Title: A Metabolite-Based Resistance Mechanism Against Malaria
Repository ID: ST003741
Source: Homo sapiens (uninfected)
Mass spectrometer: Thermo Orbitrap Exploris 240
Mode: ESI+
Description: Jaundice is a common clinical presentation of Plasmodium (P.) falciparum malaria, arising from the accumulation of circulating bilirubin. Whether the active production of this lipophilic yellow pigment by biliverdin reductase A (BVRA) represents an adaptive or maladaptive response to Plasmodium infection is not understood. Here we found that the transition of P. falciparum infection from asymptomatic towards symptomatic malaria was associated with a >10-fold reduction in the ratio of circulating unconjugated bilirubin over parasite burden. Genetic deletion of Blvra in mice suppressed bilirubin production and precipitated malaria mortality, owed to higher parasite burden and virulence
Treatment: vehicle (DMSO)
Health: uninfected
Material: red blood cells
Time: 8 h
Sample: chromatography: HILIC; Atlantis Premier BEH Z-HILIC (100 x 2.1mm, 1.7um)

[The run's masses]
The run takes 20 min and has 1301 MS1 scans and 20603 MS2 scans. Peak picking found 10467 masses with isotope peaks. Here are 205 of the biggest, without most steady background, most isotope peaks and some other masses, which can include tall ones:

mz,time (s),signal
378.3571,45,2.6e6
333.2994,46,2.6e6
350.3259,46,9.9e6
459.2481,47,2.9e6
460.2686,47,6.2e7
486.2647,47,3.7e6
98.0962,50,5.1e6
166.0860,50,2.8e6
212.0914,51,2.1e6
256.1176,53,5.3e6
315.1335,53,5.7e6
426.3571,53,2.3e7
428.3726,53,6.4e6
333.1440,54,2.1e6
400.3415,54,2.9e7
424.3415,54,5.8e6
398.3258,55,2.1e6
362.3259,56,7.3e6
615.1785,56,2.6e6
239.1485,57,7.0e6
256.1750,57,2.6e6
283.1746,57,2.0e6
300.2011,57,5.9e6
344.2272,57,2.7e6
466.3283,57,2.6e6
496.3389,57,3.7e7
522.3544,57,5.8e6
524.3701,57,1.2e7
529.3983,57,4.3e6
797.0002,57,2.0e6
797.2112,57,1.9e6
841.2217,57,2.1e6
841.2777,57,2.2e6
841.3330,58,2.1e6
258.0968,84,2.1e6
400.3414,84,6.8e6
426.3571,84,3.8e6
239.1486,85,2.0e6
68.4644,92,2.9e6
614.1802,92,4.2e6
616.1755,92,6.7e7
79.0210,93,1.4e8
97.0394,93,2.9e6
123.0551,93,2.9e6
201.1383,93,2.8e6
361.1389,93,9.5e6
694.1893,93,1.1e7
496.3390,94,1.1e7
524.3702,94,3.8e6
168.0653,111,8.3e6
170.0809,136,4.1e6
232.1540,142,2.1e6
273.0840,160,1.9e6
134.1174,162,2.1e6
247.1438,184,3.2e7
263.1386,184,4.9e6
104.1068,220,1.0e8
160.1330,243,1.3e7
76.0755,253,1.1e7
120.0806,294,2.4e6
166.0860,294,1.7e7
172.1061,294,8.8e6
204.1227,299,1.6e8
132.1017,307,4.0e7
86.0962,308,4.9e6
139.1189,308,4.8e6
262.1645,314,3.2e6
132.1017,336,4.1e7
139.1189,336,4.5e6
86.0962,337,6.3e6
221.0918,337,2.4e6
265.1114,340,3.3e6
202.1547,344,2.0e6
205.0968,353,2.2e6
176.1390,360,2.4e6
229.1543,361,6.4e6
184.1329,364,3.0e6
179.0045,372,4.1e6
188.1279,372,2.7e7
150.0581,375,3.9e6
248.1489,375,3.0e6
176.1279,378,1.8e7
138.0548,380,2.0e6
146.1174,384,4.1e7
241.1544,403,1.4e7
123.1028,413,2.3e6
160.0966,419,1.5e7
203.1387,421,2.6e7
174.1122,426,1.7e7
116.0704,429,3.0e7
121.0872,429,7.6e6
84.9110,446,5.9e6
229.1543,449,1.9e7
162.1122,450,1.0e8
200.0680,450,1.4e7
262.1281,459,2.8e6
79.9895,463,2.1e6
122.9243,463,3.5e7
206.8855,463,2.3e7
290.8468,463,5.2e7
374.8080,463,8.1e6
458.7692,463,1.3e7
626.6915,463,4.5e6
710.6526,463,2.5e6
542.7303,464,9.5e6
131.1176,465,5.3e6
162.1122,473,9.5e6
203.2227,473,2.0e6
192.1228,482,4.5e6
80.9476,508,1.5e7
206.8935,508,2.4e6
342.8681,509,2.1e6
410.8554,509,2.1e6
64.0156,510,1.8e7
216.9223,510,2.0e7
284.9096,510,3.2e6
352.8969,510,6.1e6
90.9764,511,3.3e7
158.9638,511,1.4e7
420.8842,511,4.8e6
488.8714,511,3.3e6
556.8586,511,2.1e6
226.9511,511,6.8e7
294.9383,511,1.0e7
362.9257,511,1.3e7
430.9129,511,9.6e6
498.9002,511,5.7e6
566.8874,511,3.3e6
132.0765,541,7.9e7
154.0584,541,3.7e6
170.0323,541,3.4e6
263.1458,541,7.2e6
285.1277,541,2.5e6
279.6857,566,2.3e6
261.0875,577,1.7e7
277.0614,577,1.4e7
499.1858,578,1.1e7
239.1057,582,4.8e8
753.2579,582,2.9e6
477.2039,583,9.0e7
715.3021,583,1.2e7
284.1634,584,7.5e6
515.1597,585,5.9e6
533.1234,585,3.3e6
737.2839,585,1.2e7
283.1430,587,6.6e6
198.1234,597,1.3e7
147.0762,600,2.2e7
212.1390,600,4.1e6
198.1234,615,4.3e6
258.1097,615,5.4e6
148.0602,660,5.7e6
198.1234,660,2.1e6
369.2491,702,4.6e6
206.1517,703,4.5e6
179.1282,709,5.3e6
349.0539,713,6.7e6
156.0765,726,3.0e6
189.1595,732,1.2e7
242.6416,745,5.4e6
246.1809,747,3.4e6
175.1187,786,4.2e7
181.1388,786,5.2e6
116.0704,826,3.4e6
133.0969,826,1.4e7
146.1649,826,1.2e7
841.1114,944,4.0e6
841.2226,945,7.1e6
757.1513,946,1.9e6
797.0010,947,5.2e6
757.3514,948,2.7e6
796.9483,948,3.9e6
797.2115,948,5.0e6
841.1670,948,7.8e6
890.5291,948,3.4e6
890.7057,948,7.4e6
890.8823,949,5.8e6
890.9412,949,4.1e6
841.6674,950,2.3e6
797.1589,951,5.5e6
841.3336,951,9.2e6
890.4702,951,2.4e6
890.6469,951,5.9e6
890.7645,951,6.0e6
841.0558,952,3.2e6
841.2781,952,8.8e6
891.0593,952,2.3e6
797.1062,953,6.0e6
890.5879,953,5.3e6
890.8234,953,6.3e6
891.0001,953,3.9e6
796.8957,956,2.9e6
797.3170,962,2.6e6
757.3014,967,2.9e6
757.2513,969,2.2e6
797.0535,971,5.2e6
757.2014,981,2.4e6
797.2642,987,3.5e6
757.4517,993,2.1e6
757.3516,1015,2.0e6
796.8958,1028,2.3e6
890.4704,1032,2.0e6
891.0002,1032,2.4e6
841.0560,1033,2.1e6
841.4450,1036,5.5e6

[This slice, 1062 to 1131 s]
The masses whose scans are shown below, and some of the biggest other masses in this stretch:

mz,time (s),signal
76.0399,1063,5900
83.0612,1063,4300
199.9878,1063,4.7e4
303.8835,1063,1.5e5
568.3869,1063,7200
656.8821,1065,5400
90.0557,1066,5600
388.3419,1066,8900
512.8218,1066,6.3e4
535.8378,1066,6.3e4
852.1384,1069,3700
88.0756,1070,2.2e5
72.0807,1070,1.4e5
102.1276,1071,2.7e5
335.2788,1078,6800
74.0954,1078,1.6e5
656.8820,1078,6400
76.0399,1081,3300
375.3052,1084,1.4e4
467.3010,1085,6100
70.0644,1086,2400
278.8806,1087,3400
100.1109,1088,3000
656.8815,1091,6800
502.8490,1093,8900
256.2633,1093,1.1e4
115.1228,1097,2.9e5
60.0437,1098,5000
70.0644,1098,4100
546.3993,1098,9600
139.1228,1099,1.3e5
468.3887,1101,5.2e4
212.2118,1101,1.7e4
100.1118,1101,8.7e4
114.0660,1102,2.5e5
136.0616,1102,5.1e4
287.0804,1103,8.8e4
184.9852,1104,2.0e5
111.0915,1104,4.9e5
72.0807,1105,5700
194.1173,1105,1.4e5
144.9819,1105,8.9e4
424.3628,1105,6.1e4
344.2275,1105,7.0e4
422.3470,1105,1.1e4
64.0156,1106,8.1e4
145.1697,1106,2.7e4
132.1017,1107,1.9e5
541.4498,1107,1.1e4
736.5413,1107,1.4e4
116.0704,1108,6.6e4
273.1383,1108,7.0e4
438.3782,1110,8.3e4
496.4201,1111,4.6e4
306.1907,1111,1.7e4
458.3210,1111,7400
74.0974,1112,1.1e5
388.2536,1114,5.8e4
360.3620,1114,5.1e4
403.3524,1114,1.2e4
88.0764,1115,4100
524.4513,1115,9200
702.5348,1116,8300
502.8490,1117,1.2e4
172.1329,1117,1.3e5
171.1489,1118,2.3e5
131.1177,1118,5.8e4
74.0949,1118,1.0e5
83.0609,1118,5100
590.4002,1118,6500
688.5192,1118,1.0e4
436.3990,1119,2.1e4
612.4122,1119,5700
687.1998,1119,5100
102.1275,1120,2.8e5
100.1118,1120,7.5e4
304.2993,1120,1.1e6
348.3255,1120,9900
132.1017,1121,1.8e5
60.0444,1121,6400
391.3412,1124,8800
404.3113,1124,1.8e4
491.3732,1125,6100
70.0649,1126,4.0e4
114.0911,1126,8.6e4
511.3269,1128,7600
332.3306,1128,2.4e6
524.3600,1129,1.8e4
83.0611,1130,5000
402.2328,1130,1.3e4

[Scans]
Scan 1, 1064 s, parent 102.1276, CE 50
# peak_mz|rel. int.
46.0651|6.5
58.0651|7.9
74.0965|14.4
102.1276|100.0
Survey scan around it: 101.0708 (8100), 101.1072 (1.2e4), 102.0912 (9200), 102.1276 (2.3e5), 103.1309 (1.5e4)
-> Likely Triethylamine, CCN(CC)CC (C6H15N, [M+H]+). Class: Organonitrogen compounds.
Assigned peaks: 102.1276: C6H16N+ precursor | 74.0965: C4H12N+ loss of C2H4 | 58.0651: C3H8N+ loss of C3H8 | 46.0651: C2H8N+ loss of C4H8
Structure candidates for C6H15N [M+H]+, most likely first: 0.71 Triethylamine, CCN(CC)CC | 0.29 not listed

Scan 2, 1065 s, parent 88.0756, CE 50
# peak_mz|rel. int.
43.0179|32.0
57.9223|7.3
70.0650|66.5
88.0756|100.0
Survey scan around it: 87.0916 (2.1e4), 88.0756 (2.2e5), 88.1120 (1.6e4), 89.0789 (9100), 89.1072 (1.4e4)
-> Ion C4H10NO+, likely [M+H]+ of C4H9NO; structure open.
Assigned peaks: 88.0756: C4H10NO+ precursor | 70.0650: C4H8N+ loss of H2O | 43.0179: C2H3O+ loss of C2H7N
Structure candidates for C4H9NO [M+H]+, most likely first: 0.10 3-aminobut-3-en-2-ol, C=C(N)C(C)O | 0.05 2-(1-Aziridinyl)ethanol, OCCN1CC1 | 0.03 (1-methylaziridin-2-yl)methanol, CN1CC1CO | 0.82 not listed

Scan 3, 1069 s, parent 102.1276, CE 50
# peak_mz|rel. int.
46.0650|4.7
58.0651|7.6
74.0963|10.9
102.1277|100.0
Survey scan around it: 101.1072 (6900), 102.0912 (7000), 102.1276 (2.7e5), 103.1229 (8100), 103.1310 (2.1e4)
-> Likely Triethylamine, CCN(CC)CC (C6H15N, [M+H]+). Class: Organonitrogen compounds.
Assigned peaks: 102.1277: C6H16N+ precursor | 74.0963: C4H12N+ loss of C2H4 | 58.0651: C3H8N+ loss of C3H8 | 46.0650: C2H8N+ loss of C4H8
Structure candidates for C6H15N [M+H]+, most likely first: 0.71 Triethylamine, CCN(CC)CC | 0.29 not listed

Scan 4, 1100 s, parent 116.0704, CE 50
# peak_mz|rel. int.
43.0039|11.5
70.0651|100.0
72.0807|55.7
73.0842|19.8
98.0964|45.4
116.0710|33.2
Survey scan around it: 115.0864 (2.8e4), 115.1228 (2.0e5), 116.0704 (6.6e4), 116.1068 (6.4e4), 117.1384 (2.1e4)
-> Ion C5H10NO2+, likely [M+H]+ of C5H9NO2; structure open. Class: Carboxylic acids and derivatives. The spectrum may be mixed.
Assigned peaks: 116.0710: C5H10NO2+ precursor | 72.0807: C4H10N+ loss of CO2 | 70.0651: C4H8N+ loss of CH2O2
Structure candidates for C5H9NO2 [M+H]+, most likely first: 0.34 Proline, O=C(O)C1CCCN1 | 0.03 Allylglycine, C=CCC(N)C(=O)O | 0.63 not listed

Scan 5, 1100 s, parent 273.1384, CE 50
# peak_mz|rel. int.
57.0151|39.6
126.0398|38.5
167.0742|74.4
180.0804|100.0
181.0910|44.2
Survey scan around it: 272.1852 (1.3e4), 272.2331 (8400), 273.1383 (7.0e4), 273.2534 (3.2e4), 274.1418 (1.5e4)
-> Tentative composition C19H17N2+. A better scan would help confirm this.

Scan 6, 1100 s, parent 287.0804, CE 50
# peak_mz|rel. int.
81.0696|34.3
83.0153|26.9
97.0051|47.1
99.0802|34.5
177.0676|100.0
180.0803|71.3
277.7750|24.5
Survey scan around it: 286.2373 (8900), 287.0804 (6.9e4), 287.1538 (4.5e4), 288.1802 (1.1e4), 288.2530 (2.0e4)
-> Tentative composition C9H21O6P2+.
Assigned peaks: 177.0676: C7H14O3P+ | 99.0802: C6H11O+ | 97.0051: CH6O3P+ | 81.0696: C6H9+
Structure candidates for C9H20O6P2 [M+H]+, most likely first: 0.26 CCC1(COP(C)(=O)OC)COP(C)(=O)OC1 | 0.74 not listed

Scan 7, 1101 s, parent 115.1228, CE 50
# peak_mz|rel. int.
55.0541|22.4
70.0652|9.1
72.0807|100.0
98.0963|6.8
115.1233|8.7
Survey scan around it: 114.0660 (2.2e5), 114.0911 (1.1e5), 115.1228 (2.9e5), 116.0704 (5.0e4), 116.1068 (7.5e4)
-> Ion C6H15N2+, likely [M+H]+ of C6H14N2; structure open.
Assigned peaks: 115.1233: C6H15N2+ precursor | 98.0963: C6H12N+ loss of NH3 | 72.0807: C4H10N+ loss of C2H5N | 70.0652: C4H8N+ loss of C2H7N | 55.0541: C4H7+ loss of C2H8N2
Structure candidates for C6H14N2 [M+H]+, most likely first: 0.05 2,4,5-trimethylimidazolidine, CC1NC(C)C(C)N1 | 0.04 2-methyl-1,3-diazepane, CC1NCCCCN1 | 0.04 N'-ethenylbutane-1,4-diamine, C=CNCCCCN | 0.03 2-(aziridin-1-yl)-2-methylpropan-1-amine, CC(C)(CN)N1CC1 | 0.84 not listed

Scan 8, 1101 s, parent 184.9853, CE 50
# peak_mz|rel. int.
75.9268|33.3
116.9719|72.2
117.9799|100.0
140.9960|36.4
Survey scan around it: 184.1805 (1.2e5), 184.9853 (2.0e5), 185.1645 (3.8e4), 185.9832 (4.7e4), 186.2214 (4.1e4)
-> Likely inorganic or metal-containing ion.

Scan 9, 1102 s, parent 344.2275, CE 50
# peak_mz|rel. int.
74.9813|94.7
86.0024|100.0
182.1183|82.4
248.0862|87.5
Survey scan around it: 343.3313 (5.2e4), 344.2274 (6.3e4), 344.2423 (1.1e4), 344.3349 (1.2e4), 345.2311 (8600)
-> Tentative composition C14H34NO8+. A better scan would help confirm this.
Assigned peaks: 182.1183: C10H16NO2+

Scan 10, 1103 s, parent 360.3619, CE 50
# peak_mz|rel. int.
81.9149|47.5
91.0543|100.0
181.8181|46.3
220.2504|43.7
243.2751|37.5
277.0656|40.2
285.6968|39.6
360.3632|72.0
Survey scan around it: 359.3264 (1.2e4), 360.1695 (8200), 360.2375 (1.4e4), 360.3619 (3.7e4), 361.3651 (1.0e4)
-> Tentative composition C25H46N+. Some main peaks are unassigned, so the spectrum may be mixed. The spectrum may be mixed.

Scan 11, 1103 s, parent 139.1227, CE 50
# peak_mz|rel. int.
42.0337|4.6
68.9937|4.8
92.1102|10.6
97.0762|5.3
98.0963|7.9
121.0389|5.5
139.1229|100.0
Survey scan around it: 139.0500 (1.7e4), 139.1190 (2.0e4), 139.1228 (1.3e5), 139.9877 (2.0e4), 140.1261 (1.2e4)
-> Tentative composition C8H15N2+.

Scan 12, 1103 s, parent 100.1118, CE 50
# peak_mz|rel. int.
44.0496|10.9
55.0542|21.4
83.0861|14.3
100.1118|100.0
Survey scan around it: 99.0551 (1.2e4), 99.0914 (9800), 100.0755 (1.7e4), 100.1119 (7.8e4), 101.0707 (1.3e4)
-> Ion C6H14N+, likely [M+H]+ of C6H13N; structure open.
Assigned peaks: 100.1118: C6H14N+ precursor | 83.0861: C6H11+ loss of NH3 | 55.0542: C4H7+ loss of C2H7N | 44.0496: C2H6N+ loss of C4H8
Structure candidates for C6H13N [M+H]+, most likely first: 0.08 Cyclohexylamine, NC1CCCCC1 | 0.07 CC1CCCCN1 | 0.85 not listed

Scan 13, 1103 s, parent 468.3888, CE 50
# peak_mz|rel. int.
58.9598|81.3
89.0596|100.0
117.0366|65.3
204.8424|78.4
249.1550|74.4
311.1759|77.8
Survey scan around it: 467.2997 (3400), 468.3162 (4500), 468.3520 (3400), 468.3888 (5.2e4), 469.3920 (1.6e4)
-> Tentative composition C24H54NO7+. A better scan would help confirm this. Some main peaks are unassigned, so the spectrum may be mixed.

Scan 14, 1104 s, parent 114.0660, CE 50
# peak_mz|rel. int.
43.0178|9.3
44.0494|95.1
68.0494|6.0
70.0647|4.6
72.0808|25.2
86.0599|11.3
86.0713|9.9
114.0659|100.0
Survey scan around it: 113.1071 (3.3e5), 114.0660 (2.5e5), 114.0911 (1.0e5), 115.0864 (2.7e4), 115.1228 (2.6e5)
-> Likely Creatinine, CN1CC(=O)NC1=N (C4H7N3O, [M+H]+). Class: Carboxylic acids and derivatives.
Assigned peaks: 114.0659: C4H8N3O+ precursor | 86.0713: C3H8N3+ loss of CO | 44.0494: C2H6N+ loss of C2H2N2O | 43.0178: C2H3O+ loss of C2H5N3
Structure candidates for C4H7N3O [M+H]+, most likely first: 0.87 Creatinine, CN1CC(=O)NC1=N | 0.13 not listed

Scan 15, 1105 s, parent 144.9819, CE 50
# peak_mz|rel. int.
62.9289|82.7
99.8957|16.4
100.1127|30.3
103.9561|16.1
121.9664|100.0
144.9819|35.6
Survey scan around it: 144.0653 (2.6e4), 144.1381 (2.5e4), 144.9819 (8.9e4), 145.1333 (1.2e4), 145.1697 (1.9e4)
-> Likely inorganic or metal-containing ion.

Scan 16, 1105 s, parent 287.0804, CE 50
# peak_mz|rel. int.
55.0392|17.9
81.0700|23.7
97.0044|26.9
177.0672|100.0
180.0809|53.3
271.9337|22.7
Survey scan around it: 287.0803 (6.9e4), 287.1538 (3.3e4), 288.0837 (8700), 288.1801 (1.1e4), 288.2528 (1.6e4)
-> Ion C9H21O6P2+, likely [M+H]+ of C9H20O6P2; structure open.
Assigned peaks: 177.0672: C7H14O3P+ | 97.0044: CH6O3P+ | 81.0700: C6H9+
Structure candidates for C9H20O6P2 [M+H]+, most likely first: 0.31 CCC1(COP(C)(=O)OC)COP(C)(=O)OC1 | 0.69 not listed

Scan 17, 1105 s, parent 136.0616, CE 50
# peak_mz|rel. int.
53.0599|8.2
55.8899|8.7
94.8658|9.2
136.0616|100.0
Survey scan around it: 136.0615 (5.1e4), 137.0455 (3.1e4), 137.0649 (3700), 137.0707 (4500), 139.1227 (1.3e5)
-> Tentative composition C5H6N5+.

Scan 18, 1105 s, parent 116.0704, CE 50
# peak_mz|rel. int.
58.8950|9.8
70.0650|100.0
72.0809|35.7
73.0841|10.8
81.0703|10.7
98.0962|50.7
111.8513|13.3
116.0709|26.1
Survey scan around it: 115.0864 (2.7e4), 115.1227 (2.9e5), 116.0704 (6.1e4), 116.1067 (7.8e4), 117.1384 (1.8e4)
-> Ion C5H10NO2+, likely [M+H]+ of C5H9NO2; structure open. Class: Carboxylic acids and derivatives. A better scan would help confirm this. The spectrum may be mixed.
Assigned peaks: 116.0709: C5H10NO2+ precursor | 72.0809: C4H10N+ loss of CO2 | 70.0650: C4H8N+ loss of CH2O2
Structure candidates for C5H9NO2 [M+H]+, most likely first: 0.13 Proline, O=C(O)C1CCCN1 | 0.03 Allylglycine, C=CCC(N)C(=O)O | 0.84 not listed

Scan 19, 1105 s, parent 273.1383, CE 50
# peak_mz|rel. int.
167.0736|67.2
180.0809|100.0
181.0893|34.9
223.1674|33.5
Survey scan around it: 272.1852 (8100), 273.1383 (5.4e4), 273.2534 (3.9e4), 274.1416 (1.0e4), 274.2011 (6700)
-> Tentative composition C19H17N2+.
Assigned peaks: 181.0893: C13H11N+• | 180.0809: C13H10N+ loss of C6H7N | 167.0736: C12H9N+•

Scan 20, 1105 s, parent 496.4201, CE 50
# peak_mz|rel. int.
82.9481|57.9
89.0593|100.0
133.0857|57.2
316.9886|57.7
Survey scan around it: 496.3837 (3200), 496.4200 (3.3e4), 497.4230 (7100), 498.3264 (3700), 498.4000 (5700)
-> Tentative composition C26H58NO7+.
Structure candidates for C26H54O7 [M+NH4]+, most likely first: 0.28 3,6,9,12,15,18-Hexaoxadotriacontan-1-ol, CCCCCCCCCCCCCCOCCOCCOCCOCCOCCOCCO | 0.72 not listed

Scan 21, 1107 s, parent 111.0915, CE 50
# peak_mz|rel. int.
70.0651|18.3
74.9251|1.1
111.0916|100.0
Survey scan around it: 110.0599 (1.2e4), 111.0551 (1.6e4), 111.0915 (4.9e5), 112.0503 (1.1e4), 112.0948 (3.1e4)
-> Ion formula C6H11N2+; adduct and structure open. A better scan would help confirm this.
Assigned peaks: 111.0916: C6H11N2+ precursor | 70.0651: C4H8N+ loss of C2H3N

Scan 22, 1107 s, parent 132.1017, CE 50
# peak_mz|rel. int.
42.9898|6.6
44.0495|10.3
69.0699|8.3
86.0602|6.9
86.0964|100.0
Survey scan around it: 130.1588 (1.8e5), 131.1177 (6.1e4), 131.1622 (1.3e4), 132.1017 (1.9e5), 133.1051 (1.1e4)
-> Likely Leucine, CC(C)CC(N)C(=O)O or a close isomer (C6H13NO2, [M+H]+). Class: Carboxylic acids and derivatives.
Assigned peaks: 86.0964: C5H12N+ loss of CH2O2 | 86.0602: C4H8NO+ loss of C2H6O | 69.0699: C5H9+ loss of CH5NO2 | 44.0495: C2H6N+ loss of C4H8O2

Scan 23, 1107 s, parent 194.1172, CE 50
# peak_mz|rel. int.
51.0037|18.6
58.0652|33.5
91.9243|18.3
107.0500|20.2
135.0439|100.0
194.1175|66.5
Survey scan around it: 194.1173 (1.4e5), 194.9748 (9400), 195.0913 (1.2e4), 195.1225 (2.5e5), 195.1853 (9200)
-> Neutral losses: C3H9N to 135.0439. Small ions: 58.0652 C3H8N+.

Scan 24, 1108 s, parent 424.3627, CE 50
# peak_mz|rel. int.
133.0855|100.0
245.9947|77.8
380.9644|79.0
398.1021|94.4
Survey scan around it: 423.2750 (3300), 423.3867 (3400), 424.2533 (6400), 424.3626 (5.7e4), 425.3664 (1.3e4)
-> Tentatively Laureth-5, CCCCCCCCCCCCOCCOCCOCCOCCOCCO or a related isomer (C22H46O6, [M+NH4]+). Some main peaks are unassigned, so the spectrum may be mixed.

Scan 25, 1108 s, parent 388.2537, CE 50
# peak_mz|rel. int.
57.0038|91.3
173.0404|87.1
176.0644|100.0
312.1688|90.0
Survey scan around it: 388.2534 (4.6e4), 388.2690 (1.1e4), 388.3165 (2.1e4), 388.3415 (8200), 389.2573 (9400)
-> Tentative composition C16H38NO9+. A better scan would help confirm this. Some main peaks are unassigned, so the spectrum may be mixed. The spectrum may be mixed.

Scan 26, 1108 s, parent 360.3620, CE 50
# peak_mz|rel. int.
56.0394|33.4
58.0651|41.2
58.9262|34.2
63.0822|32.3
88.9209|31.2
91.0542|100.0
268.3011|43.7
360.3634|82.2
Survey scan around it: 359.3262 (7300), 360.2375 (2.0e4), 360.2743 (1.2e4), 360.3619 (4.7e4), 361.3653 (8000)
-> Ion formula C25H46N+; adduct and structure open. A better scan would help confirm this.

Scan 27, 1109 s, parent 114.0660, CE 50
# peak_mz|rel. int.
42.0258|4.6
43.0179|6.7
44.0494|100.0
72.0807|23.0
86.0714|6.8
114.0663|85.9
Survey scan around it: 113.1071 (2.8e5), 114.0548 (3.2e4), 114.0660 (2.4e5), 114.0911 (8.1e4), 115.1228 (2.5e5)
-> Likely Creatinine, CN1CC(=O)NC1=N (C4H7N3O, [M+H]+). Class: Carboxylic acids and derivatives.
Assigned peaks: 114.0663: C4H8N3O+ precursor | 86.0714: C3H8N3+ loss of CO | 44.0494: C2H6N+ loss of C2H2N2O | 43.0179: C2H3O+ loss of C2H5N3
Structure candidates for C4H7N3O [M+H]+, most likely first: 0.87 Creatinine, CN1CC(=O)NC1=N | 0.13 not listed

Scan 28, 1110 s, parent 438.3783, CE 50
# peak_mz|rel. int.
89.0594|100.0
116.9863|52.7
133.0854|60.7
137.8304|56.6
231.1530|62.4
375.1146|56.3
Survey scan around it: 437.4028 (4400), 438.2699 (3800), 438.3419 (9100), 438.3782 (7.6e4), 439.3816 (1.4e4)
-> Tentative composition C23H52NO6+. Some main peaks are unassigned, so the spectrum may be mixed.

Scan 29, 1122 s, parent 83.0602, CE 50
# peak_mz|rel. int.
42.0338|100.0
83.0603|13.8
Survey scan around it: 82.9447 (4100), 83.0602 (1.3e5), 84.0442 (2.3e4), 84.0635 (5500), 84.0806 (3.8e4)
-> Ion formula C4H7N2+; adduct and structure open.
Assigned peaks: 83.0603: C4H7N2+ precursor | 42.0338: C2H4N+ loss of C2H3N

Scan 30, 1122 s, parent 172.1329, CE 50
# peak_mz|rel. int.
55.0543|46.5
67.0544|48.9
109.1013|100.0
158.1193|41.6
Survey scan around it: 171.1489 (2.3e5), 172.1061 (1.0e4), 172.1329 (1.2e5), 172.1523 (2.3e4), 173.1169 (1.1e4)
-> Ion formula C9H18NO2+; adduct and structure open.
Assigned peaks: 109.1013: C8H13+ loss of CH5NO2 | 67.0544: C5H7+ | 55.0543: C4H7+

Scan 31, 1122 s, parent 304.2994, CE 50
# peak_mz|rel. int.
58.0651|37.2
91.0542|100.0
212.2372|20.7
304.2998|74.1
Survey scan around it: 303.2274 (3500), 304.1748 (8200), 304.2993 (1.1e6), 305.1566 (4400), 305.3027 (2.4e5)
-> Ion formula C21H38N+; adduct and structure open. Class: Benzene and substituted derivatives.
Assigned peaks: 304.2998: C21H38N+ precursor | 212.2372: C14H30N+ loss of C7H8 | 91.0542: C7H7+ | 58.0651: C3H8N+

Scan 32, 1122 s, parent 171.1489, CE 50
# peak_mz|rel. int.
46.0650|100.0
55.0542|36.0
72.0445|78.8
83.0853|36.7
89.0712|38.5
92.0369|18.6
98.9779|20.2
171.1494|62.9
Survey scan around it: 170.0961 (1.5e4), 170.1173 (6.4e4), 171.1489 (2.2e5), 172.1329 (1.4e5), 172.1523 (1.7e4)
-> Best structure, with high confidence: 3-Cyclohexyl-1,1-dimethylurea, CN(C)C(=O)NC1CCCCC1 (C9H18N2O, [M+H]+). Class: Organic carbonic acids and derivatives.
Assigned peaks: 171.1494: C9H19N2O+ precursor | 89.0712: C3H9N2O+ loss of C6H10 | 83.0853: C6H11+ loss of C3H8N2O | 72.0445: C3H6NO+ loss of C6H13N | 55.0542: C4H7+ | 46.0650: C2H8N+
Structure candidates for C9H18N2O [M+H]+, most likely first: 0.92 3-Cyclohexyl-1,1-dimethylurea, CN(C)C(=O)NC1CCCCC1 | 0.08 not listed

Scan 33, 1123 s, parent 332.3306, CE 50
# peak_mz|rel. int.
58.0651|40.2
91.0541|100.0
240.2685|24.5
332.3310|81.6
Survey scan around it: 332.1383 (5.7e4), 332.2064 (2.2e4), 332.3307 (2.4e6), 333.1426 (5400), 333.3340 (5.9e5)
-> [M]+ of C23H42N: Benzyl-dimethyl-tetradecylammonium, CCCCCCCCCCCCCC[N+](C)(C)Cc1ccccc1, or an isomer much like it. Class: Benzene and substituted derivatives.
Assigned peaks: 332.3310: C23H42N+ precursor | 240.2685: C16H34N+ loss of C7H8 | 91.0541: C7H7+ | 58.0651: C3H8N+

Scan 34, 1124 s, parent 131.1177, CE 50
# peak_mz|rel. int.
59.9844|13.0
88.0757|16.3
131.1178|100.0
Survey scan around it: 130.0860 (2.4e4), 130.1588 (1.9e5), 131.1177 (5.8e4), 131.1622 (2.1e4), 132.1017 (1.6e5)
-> Ion C6H15N2O+, likely [M+H]+ of C6H14N2O; structure open.
Assigned peaks: 131.1178: C6H15N2O+ precursor | 88.0757: C4H10NO+ loss of C2H5N

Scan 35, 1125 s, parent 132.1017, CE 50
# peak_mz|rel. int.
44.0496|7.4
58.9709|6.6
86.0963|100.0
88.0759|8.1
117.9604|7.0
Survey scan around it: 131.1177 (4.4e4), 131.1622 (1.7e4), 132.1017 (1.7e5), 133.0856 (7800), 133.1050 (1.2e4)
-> Ion C6H14NO2+, likely [M+H]+ of C6H13NO2; structure open. Class: Carboxylic acids and derivatives.
Assigned peaks: 88.0759: C4H10NO+ loss of C2H4O | 86.0963: C5H12N+ loss of CH2O2 | 44.0496: C2H6N+ loss of C4H8O2
Structure candidates for C6H13NO2 [M+H]+, most likely first: 0.14 Norleucine, CCCCC(N)C(=O)O | 0.03 Leucine, CC(C)CC(N)C(=O)O | 0.83 not listed

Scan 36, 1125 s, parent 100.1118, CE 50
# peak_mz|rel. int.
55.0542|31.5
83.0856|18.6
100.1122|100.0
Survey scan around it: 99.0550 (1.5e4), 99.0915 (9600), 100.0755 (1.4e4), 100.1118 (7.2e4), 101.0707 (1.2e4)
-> Ion formula C6H14N+; adduct and structure open.
Assigned peaks: 100.1122: C6H14N+ precursor | 83.0856: C6H11+ loss of NH3 | 55.0542: C4H7+ loss of C2H7N

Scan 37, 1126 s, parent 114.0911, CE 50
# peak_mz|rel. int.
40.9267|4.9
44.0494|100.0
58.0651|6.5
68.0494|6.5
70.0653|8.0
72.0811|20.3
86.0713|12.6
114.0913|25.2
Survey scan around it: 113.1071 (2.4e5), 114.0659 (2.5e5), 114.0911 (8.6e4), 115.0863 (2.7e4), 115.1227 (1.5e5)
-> Ion formula C6H12NO+; adduct and structure open.
Assigned peaks: 114.0913: C6H12NO+ precursor | 72.0811: C4H10N+ loss of C2H2O | 70.0653: C4H8N+ loss of C2H4O | 68.0494: C4H6N+ loss of C2H6O | 58.0651: C3H8N+ loss of C3H4O | 44.0494: C2H6N+ loss of C4H6O

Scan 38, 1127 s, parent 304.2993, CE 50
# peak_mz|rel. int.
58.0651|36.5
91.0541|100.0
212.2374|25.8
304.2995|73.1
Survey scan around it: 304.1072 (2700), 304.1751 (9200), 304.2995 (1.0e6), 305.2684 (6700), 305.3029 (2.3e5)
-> [M]+ of C21H38N: Benzododecinium, CCCCCCCCCCCC[N+](C)(C)Cc1ccccc1, or an isomer much like it. Class: Benzene and substituted derivatives.
Assigned peaks: 304.2995: C21H38N+ precursor | 212.2374: C14H30N+ loss of C7H8 | 91.0541: C7H7+ | 58.0651: C3H8N+

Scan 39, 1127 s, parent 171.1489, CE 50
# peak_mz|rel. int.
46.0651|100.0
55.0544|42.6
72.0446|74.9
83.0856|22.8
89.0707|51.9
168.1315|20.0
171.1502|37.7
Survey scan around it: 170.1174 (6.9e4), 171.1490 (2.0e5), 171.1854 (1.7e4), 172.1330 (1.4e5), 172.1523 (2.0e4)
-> Best structure, with high confidence: 3-Cyclohexyl-1,1-dimethylurea, CN(C)C(=O)NC1CCCCC1 (C9H18N2O, [M+H]+). Class: Organic carbonic acids and derivatives.
Assigned peaks: 171.1502: C9H19N2O+ precursor | 89.0707: C3H9N2O+ loss of C6H10 | 83.0856: C6H11+ loss of C3H8N2O | 72.0446: C3H6NO+ loss of C6H13N | 55.0544: C4H7+ | 46.0651: C2H8N+
Structure candidates for C9H18N2O [M+H]+, most likely first: 0.92 3-Cyclohexyl-1,1-dimethylurea, CN(C)C(=O)NC1CCCCC1 | 0.08 not listed

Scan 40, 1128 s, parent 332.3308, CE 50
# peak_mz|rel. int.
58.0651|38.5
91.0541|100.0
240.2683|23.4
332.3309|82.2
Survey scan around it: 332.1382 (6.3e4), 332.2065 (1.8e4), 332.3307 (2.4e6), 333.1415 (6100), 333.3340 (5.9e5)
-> [M]+ of C23H42N: Benzyl-dimethyl-tetradecylammonium, CCCCCCCCCCCCCC[N+](C)(C)Cc1ccccc1, or an isomer much like it. Class: Benzene and substituted derivatives.
Assigned peaks: 332.3309: C23H42N+ precursor | 240.2683: C16H34N+ loss of C7H8 | 91.0541: C7H7+ | 58.0651: C3H8N+

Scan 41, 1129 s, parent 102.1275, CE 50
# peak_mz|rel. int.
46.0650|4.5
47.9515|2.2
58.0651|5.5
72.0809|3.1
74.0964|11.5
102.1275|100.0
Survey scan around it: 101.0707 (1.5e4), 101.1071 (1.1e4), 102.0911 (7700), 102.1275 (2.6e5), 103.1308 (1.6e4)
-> Ion formula C6H16N+; adduct and structure open. Class: Organonitrogen compounds.
Assigned peaks: 102.1275: C6H16N+ precursor | 74.0964: C4H12N+ loss of C2H4 | 72.0809: C4H10N+ loss of C2H6 | 58.0651: C3H8N+ loss of C3H8 | 46.0650: C2H8N+ loss of C4H8

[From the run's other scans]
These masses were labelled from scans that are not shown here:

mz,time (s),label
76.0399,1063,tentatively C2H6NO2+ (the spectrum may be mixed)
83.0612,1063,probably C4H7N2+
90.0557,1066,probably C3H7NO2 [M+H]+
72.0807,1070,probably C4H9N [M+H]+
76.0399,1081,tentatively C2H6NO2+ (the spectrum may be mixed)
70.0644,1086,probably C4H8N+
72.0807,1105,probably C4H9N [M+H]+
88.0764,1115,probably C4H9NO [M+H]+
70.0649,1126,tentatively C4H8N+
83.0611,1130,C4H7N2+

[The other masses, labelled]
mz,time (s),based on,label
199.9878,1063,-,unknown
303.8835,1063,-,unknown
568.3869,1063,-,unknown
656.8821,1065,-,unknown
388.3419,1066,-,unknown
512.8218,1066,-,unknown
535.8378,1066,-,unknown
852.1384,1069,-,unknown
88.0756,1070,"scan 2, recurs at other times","probably C4H9NO [M+H]+ (perhaps background, or a peak's tail)"
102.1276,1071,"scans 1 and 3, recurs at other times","likely Triethylamine, C6H15N [M+H]+, usually a lab contaminant (perhaps background, or a peak's tail)"
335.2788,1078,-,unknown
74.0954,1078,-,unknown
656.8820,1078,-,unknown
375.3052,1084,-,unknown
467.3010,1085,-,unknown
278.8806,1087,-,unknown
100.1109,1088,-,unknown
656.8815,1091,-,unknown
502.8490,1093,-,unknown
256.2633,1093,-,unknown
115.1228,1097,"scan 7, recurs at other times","probably C6H14N2 [M+H]+ (perhaps background, or a peak's tail)"
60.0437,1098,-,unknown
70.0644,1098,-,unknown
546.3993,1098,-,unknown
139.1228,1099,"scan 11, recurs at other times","tentatively C8H15N2+ (perhaps background, or a peak's tail)"
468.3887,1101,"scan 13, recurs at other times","tentatively C24H54NO7+ (the spectrum may be mixed) (perhaps background, or a peak's tail)"
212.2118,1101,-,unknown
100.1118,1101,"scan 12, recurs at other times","probably C6H13N [M+H]+ (perhaps background, or a peak's tail)"
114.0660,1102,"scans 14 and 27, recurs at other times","likely Creatinine, C4H7N3O [M+H]+ (perhaps background, or a peak's tail)"
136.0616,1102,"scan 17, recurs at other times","tentatively C5H6N5+ (perhaps background, or a peak's tail)"
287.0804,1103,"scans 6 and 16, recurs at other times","probably C9H20O6P2 [M+H]+ (perhaps background, or a peak's tail)"
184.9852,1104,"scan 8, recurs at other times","probably an inorganic or metal-containing ion (perhaps background, or a peak's tail)"
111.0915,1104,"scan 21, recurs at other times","probably C6H11N2+ (perhaps background, or a peak's tail)"
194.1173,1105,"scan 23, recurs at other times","unknown (perhaps background, or a peak's tail)"
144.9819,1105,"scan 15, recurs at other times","probably an inorganic or metal-containing ion (perhaps background, or a peak's tail)"
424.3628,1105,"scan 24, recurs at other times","tentatively Laureth-5 or an isomer, C22H46O6 [M+NH4]+ (the spectrum may be mixed), usually a lab contaminant (perhaps background, or a peak's tail)"
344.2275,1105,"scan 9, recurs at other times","tentatively C14H34NO8+ (perhaps background, or a peak's tail)"
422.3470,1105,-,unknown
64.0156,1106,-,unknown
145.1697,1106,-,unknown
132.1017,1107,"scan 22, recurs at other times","likely Leucine or an isomer, C6H13NO2 [M+H]+ (perhaps background, or a peak's tail)"
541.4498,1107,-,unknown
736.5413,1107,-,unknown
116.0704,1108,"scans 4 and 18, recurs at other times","probably C5H9NO2 [M+H]+ (the spectrum may be mixed) (perhaps background, or a peak's tail)"
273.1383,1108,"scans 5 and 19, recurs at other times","tentatively C19H17N2+ (perhaps background, or a peak's tail)"
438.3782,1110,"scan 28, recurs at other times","tentatively C23H52NO6+ (the spectrum may be mixed) (perhaps background, or a peak's tail)"
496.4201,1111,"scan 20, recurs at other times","tentatively C26H58NO7+ (perhaps background, or a peak's tail)"
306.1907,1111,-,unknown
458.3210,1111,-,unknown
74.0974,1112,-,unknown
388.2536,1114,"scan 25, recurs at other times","tentatively C16H38NO9+ (the spectrum may be mixed) (perhaps background, or a peak's tail)"
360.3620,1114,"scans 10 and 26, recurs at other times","tentatively C25H46N+ (the spectrum may be mixed) (perhaps background, or a peak's tail)"
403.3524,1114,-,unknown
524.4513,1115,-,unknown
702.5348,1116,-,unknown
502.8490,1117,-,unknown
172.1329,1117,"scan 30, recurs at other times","C9H18NO2+ (perhaps background, or a peak's tail)"
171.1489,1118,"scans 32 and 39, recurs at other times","3-Cyclohexyl-1,1-dimethylurea, C9H18N2O [M+H]+ (perhaps background, or a peak's tail)"
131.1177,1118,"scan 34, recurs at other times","probably C6H14N2O [M+H]+ (perhaps background, or a peak's tail)"
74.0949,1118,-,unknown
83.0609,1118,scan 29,C4H7N2+
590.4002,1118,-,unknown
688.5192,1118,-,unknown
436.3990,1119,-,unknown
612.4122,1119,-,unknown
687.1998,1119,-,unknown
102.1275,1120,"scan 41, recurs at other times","C6H16N+ (perhaps background, or a peak's tail)"
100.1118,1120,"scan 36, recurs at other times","C6H14N+ (perhaps background, or a peak's tail)"
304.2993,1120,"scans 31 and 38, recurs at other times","Benzododecinium or an isomer, C21H38N [M]+, usually a lab contaminant (perhaps background, or a peak's tail)"
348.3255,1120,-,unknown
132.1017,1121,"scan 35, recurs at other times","probably C6H13NO2 [M+H]+ (perhaps background, or a peak's tail)"
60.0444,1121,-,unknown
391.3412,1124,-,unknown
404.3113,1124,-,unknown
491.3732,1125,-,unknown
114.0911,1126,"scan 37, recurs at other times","C6H12NO+ (perhaps background, or a peak's tail)"
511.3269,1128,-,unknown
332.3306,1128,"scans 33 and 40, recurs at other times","Benzyl-dimethyl-tetradecylammonium or an isomer, C23H42N [M]+, usually a lab contaminant (perhaps background, or a peak's tail)"
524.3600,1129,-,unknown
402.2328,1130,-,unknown